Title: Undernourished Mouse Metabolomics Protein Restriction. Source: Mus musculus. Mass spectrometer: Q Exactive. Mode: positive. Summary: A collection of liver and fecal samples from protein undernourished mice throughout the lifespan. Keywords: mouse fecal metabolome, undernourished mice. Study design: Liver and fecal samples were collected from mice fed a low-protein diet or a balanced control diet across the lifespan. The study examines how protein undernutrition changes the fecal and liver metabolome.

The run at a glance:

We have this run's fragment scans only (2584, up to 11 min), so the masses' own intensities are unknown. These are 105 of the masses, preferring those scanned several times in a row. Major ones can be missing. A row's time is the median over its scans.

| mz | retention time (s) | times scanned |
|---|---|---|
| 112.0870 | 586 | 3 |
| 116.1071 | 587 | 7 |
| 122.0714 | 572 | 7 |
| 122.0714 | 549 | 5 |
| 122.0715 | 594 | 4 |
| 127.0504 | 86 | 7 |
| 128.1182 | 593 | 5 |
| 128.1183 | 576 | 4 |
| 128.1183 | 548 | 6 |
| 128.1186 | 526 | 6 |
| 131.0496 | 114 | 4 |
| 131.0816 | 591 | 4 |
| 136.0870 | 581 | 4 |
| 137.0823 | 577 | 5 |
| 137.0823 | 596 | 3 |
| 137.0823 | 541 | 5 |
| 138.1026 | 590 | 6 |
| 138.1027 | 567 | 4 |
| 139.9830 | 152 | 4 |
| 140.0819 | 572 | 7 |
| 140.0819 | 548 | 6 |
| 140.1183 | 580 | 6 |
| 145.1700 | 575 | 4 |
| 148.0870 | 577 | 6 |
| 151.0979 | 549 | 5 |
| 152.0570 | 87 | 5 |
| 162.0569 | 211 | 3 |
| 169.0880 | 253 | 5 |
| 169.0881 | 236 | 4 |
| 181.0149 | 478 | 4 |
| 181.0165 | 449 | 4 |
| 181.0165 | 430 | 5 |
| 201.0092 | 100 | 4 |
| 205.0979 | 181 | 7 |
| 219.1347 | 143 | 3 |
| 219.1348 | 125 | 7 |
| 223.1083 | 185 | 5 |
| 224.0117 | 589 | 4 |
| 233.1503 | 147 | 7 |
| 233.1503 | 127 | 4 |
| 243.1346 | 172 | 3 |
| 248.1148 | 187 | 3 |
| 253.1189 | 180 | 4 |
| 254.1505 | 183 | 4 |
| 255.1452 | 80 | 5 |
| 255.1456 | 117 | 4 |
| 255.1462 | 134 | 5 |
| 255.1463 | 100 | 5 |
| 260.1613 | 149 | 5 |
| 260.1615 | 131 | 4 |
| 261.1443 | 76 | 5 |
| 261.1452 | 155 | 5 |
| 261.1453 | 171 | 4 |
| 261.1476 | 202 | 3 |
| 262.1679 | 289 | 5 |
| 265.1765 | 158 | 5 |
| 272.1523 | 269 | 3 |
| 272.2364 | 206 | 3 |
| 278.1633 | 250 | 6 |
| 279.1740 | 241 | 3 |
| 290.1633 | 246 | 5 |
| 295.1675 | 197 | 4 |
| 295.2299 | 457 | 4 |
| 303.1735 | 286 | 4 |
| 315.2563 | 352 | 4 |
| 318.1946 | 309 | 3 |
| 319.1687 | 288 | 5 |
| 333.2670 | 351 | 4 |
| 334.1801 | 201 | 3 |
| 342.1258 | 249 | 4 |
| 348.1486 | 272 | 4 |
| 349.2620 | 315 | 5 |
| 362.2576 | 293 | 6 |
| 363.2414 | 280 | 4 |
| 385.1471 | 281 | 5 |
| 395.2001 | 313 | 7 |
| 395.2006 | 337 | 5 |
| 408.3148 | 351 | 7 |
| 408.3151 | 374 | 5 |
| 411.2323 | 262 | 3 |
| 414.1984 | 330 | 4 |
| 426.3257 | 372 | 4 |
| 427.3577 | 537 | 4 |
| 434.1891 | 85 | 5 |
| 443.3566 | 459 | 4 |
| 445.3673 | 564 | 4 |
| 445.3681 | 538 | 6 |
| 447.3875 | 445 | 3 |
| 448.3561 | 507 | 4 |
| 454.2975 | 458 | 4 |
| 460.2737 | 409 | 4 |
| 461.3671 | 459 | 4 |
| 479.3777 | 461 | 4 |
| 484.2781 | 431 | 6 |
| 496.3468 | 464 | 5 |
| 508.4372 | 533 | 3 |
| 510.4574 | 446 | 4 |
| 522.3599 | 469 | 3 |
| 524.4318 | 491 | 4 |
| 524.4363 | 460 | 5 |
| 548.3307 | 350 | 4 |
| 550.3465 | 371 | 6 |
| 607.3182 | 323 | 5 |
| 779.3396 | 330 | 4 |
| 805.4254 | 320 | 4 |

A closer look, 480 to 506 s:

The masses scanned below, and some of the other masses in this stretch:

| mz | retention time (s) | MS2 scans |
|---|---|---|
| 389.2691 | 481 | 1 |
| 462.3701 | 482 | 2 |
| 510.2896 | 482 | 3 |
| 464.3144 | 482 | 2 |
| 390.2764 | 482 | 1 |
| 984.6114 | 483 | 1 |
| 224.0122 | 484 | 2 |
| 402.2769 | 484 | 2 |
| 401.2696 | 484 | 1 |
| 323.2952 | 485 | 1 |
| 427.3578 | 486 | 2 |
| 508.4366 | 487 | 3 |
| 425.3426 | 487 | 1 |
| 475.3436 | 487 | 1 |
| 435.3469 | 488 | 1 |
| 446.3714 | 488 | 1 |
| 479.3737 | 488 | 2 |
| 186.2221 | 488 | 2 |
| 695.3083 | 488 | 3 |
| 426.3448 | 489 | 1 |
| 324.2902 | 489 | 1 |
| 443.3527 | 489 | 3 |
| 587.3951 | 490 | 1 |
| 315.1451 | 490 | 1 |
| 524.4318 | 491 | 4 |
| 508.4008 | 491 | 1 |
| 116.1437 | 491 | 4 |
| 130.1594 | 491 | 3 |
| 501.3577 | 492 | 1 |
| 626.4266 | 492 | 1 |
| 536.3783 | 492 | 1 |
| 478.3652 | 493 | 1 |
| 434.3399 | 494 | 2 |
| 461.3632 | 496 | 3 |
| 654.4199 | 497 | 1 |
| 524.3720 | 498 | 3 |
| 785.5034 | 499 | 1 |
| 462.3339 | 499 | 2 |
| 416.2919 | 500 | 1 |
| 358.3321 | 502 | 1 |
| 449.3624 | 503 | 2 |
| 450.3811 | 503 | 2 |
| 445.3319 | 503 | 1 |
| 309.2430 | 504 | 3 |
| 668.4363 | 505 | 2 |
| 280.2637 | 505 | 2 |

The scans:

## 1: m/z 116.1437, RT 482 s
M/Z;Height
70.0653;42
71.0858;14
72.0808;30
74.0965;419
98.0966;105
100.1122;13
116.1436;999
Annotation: Peaks explained: 74.0965 C4H12N+, 72.0808 C4H10N+. Likely formula C7H17N ([M+H]+, ion C7H18N+). Likely class: Organonitrogen compounds.
Ranked candidates for C7H17N [M+H]+: N,N-diethylpropan-2-amine, CCN(CC)C(C)C (0.10) | CCCN(CC)CC (0.06) | something else (0.84)

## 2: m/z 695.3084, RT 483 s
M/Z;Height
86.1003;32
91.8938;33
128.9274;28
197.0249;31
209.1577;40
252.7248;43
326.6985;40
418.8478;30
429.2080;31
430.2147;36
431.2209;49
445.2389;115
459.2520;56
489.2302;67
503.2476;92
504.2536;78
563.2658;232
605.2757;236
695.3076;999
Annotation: Mass differences fit C5H8O4 to 563.2658. Likely formula C39H42N4O8 ([M+H]+, ion C39H43N4O8+). Likely class: Tetrapyrroles and derivatives.
Ranked candidates for C39H42N4O8 [M+H]+: C=Cc1c(C)c2cc3[nH]c(cc4nc(cc5nc(cc1[nH]2)C(C)=C5CCC(=O)OC1OC(CO)C(O)C1O)C(CCC(=O)O)=C4C)c(C)c3C=C (0.44) | C=Cc1c(C)c2cc3nc(cc4nc(cc5c(C=C)c(C)c(cc1[nH]2)n5C1OC(CO)C(O)C1O)C(C)=C4CCC(=O)O)C(CCC(=O)O)=C3C (in silico) (0.03) | something else (0.53)

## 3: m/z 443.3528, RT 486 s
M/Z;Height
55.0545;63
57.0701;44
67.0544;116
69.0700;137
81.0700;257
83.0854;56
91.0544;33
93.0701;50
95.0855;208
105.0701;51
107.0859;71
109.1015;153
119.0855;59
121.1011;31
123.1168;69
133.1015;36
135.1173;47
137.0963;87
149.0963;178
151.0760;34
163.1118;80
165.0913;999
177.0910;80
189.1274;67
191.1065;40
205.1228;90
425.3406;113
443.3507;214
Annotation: Assigned ions: 165.0913 C10H13O2+, 81.0700 C6H9+. Composition C29H47O3+; not identified further. Likely class: Prenol lipids.

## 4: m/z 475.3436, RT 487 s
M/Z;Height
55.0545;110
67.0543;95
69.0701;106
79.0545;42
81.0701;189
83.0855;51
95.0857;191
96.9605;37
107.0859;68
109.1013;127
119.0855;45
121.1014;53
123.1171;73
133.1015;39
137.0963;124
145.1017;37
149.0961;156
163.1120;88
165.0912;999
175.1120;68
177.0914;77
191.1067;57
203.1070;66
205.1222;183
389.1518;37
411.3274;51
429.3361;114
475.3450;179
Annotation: Mass differences fit CH2O2 to 429.3361. Tentative composition C29H47O5+. This scan alone may not settle the call.

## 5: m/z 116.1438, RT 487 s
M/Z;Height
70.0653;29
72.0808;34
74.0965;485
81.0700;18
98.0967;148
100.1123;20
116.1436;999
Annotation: Assigned ions: 100.1123 C6H14N+, 74.0965 C4H12N+, 72.0808 C4H10N+. Likely formula C7H17N ([M+H]+, ion C7H18N+). Likely class: Organonitrogen compounds.
Ranked candidates for C7H17N [M+H]+: N,N-diethylpropan-2-amine, CCN(CC)C(C)C (0.10) | CCCN(CC)CC (0.06) | something else (0.84)

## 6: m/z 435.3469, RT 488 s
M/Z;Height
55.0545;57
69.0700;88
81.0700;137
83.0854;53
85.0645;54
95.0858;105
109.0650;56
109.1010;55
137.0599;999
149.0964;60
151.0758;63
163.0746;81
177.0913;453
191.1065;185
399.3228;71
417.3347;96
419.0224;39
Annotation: Peaks explained: 191.1065 C12H15O2+, 177.0913 C11H13O2+, 137.0599 C8H9O2+. Likely formula C27H46O4 ([M+H]+, ion C27H47O4+).
Ranked candidates for C27H46O4 [M+H]+: [16]-Gingerol, CCCCCCCCCCCCCCCC(O)CC(=O)CCc1ccc(O)c(OC)c1 (0.35) | Cc1cc(O)cc2c1OC(C)(CCCC(C)CCCC(C)CCCC(CO)CO)CC2 (0.05) | something else (0.60)

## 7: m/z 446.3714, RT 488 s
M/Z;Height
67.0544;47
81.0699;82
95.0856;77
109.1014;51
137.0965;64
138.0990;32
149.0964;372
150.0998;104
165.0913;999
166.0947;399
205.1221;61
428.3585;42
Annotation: Likely formula C29H48O3 ([M+H]+, ion C29H49O3+). Likely class: Prenol lipids. The selected precursor is its M+1 isotope peak.

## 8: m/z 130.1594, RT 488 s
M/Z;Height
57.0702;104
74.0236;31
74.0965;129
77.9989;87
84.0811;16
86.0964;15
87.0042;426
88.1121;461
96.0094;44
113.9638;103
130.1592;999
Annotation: Peaks explained: 88.1121 C5H14N+, 74.0965 C4H12N+. Composition C8H20N+; not identified further. Possibly formed in the source.

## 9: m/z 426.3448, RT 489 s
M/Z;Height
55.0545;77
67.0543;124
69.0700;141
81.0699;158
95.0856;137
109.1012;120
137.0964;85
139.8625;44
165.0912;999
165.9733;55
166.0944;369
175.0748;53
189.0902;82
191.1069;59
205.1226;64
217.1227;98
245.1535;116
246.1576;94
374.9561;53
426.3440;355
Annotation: Fragments with one fitting formula: 69.0700 C5H9+, 55.0545 C4H7+.

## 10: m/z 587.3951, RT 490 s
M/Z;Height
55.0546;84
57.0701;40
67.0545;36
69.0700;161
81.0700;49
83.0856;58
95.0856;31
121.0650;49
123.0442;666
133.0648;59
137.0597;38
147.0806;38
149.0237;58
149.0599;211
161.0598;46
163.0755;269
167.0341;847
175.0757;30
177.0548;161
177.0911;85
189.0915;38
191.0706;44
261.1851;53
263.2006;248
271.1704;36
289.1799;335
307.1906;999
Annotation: Fragment formulas: 307.1906 C18H27O4+, 289.1799 C18H25O3+, 167.0341 C8H7O4+, 123.0442 C7H7O2+. Tentatively Integracin B, CCCC(O)CCCCCCCc1cc(O)cc(O)c1C(=O)OC(CCC)CCCCCCCc1cc(O)cc(O)c1 or a related isomer (C35H54O7, [M+H]+). Likely class: Benzene and substituted derivatives.

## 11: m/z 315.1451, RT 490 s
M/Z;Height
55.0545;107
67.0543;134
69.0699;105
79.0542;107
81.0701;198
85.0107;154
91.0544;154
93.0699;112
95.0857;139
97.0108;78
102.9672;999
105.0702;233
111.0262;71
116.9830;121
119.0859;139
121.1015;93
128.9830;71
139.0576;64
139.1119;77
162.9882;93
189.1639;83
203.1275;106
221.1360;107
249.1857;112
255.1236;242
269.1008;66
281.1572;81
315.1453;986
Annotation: Mass differences fit C2H4O2 to 255.1236. Tentative composition C18H20NO4+. The selected precursor is its M+1 isotope peak.

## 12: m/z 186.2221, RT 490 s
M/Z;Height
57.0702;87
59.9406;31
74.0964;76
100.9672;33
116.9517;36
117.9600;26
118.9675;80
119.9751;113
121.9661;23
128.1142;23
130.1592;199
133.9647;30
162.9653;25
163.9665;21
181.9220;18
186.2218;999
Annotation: Mass differences fit C4H8 to 130.1592. Peaks explained: 130.1592 C8H20N+, 57.0702 C4H9+. Composition C12H28N+; not identified further.

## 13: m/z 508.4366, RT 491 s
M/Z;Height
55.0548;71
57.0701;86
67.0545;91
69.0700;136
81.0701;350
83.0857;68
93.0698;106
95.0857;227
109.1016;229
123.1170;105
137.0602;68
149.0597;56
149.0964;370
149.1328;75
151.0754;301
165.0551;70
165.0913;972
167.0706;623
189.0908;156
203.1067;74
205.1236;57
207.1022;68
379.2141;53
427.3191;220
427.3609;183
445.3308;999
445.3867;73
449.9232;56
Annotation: Likely formula C31H54O4 ([M+NH4]+, ion C31H58NO4+). This scan alone may not settle the call.

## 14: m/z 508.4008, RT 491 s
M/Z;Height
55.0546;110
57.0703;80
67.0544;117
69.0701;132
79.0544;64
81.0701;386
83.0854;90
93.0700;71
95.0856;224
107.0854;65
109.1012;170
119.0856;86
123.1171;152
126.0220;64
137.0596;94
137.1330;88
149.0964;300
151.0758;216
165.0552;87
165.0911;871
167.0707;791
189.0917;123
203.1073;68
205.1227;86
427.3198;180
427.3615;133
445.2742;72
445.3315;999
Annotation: Likely formula C30H50O5 ([M+NH4]+, ion C30H54NO5+). This scan alone may not settle the call.

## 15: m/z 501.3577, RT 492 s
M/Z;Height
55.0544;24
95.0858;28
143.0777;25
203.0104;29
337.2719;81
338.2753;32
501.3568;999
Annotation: Tentatively Cc1c(C)c2c(c(C)c1O)CCC(C)(CCCC(C)CCCC(C)(O)CCC(O)C(C)(C)O)O2 or a related isomer (C29H50O5, [M+Na]+). Likely class: Prenol lipids. Another ion of the same compound would help confirm this.

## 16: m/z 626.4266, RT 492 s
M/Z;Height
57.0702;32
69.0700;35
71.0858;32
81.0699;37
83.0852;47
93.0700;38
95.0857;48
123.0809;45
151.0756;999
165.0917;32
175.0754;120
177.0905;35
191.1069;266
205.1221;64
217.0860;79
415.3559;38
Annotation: Fragments: 191.1069 C12H15O2+, 151.0756 C9H11O2+. Likely formula C34H56O9 ([M+NH4]+, ion C34H60NO9+). Likely class: Prenol lipids.

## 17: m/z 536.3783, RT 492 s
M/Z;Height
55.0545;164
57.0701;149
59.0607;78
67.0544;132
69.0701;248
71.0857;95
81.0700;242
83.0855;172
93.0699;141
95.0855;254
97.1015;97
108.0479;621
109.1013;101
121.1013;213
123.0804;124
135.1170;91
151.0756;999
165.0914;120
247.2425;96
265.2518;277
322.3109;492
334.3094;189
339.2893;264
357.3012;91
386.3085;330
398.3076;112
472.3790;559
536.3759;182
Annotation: Likely formula C27H54NO7P ([M+H]+, ion C27H55NO7P+). This scan alone may not settle the call.
Ranked candidates for C27H54NO7P [M+H]+: CCCCCCC1CC1CCCCCCCCCC(=O)OCC(O)COP(=O)([O-])OCC[N+](C)(C)C (0.09) | something else (0.91)

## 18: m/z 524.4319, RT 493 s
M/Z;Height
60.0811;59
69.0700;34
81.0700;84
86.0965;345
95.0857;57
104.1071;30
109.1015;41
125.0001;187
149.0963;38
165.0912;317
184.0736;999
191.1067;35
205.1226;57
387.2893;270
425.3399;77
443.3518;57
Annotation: Fragments with one fitting formula: 86.0965 C5H12N+, 60.0811 C3H10N+.

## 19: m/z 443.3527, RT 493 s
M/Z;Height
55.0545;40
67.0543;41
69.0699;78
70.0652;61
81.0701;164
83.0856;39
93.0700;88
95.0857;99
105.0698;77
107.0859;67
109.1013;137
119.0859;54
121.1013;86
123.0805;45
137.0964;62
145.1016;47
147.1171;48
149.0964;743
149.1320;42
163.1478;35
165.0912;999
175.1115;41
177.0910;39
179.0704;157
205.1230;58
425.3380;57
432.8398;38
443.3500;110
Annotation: Assigned ions: 165.0912 C10H13O2+, 149.0964 C10H13O+, 81.0701 C6H9+. Composition C29H47O3+; not identified further.
Ranked candidates: 13'-carboxy-alpha-tocopherol, Cc1c(C)c2c(c(C)c1O)CCC(C)(CCCC(C)CCCC(C)CCCC(C)C(=O)O)O2 as [M+H-H2O]+ (0.14) | CC(C)=CCCC(C)=CCCC(C)=CCCC(C)(O)CCc1c(C)c(O)c(C)c(C)c1O as [M+H]+ (0.13) | something else (0.73)

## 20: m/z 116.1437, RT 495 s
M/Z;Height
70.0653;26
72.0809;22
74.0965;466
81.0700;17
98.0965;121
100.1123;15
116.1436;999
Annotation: Peaks explained: 74.0965 C4H12N+, 72.0809 C4H10N+. Likely formula C7H17N ([M+H]+, ion C7H18N+). Likely class: Organonitrogen compounds.
Ranked candidates for C7H17N [M+H]+: N,N-diethylpropan-2-amine, CCN(CC)C(C)C (0.10) | CCCN(CC)CC (0.06) | something else (0.84)

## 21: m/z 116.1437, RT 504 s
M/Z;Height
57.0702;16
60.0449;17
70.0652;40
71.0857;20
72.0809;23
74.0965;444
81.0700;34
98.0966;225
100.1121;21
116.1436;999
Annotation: Fragment formulas: 100.1121 C6H14N+, 74.0965 C4H12N+, 72.0809 C4H10N+, 71.0857 C5H11+. Likely formula C7H17N ([M+H]+, ion C7H18N+).
Ranked candidates for C7H17N [M+H]+: N,N-diethylpropan-2-amine, CCN(CC)C(C)C (0.10) | CCCN(CC)CC (0.06) | something else (0.84)

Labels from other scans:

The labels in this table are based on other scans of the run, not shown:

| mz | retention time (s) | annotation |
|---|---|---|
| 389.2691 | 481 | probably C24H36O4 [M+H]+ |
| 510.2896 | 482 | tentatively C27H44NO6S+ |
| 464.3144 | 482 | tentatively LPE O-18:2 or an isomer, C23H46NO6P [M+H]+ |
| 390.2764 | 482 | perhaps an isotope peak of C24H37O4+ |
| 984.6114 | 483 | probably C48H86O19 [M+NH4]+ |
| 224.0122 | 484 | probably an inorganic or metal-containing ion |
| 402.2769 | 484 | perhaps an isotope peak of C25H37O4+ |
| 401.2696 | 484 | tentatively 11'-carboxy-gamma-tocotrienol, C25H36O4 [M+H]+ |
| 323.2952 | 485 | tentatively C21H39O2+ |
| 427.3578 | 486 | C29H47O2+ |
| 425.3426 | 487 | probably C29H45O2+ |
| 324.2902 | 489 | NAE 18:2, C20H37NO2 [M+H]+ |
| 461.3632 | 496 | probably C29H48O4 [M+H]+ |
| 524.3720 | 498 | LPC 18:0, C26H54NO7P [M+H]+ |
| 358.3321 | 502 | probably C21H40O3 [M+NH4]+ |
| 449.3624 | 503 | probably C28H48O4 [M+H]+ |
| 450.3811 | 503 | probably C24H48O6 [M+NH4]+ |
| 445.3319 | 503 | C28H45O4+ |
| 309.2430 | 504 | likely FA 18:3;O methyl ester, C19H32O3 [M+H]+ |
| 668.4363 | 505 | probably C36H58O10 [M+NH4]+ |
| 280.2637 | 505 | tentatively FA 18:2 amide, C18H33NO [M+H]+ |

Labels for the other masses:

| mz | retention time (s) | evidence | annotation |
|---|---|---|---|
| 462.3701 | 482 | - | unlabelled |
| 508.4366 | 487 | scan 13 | probably C31H54O4 [M+NH4]+ |
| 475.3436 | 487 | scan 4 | tentatively C29H47O5+ |
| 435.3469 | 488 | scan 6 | probably C27H46O4 [M+H]+ |
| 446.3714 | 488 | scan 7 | perhaps an isotope peak of C29H49O3+ |
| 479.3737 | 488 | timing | probably [M+H]+ of the molecule that gives 501.3577 (C29H50O5) |
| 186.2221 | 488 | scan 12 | probably C12H28N+ |
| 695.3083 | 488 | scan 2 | probably C39H42N4O8 [M+H]+ |
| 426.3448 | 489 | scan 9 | unlabelled |
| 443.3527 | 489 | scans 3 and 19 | C29H47O3+ |
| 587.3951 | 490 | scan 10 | tentatively Integracin B or an isomer, C35H54O7 [M+H]+ |
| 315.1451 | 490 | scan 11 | perhaps an isotope peak of C18H20NO4+ |
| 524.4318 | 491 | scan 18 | unlabelled |
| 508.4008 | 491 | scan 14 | probably C30H50O5 [M+NH4]+ |
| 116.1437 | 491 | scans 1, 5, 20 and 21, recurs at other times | probably C7H17N [M+H]+ (perhaps background, or a peak's tail) |
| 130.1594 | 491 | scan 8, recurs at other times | C8H20N+ (perhaps background, or a peak's tail) |
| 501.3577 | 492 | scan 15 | tentatively Cc1c(C)c2c(c(C)c1O)CCC(C)(CCCC(C)CCCC(C)(O)CCC(O)C(C)(C)O)O2 or an isomer, C29H50O5 [M+Na]+ |
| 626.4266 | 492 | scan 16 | probably C34H56O9 [M+NH4]+ |
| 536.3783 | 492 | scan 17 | probably C27H54NO7P [M+H]+ |
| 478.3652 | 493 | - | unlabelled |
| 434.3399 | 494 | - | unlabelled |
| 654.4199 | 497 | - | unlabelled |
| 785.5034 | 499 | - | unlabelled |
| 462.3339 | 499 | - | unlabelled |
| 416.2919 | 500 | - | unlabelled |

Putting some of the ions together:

- At 492 s, 2 masses probably come from one molecule, tentatively Cc1c(C)c2c(c(C)c1O)CCC(C)(CCCC(C)CCCC(C)(O)CCC(O)C(C)(C)O)O2 or an isomer (C29H50O5): 501.3577 [M+Na]+ and 479.3737 [M+H]+.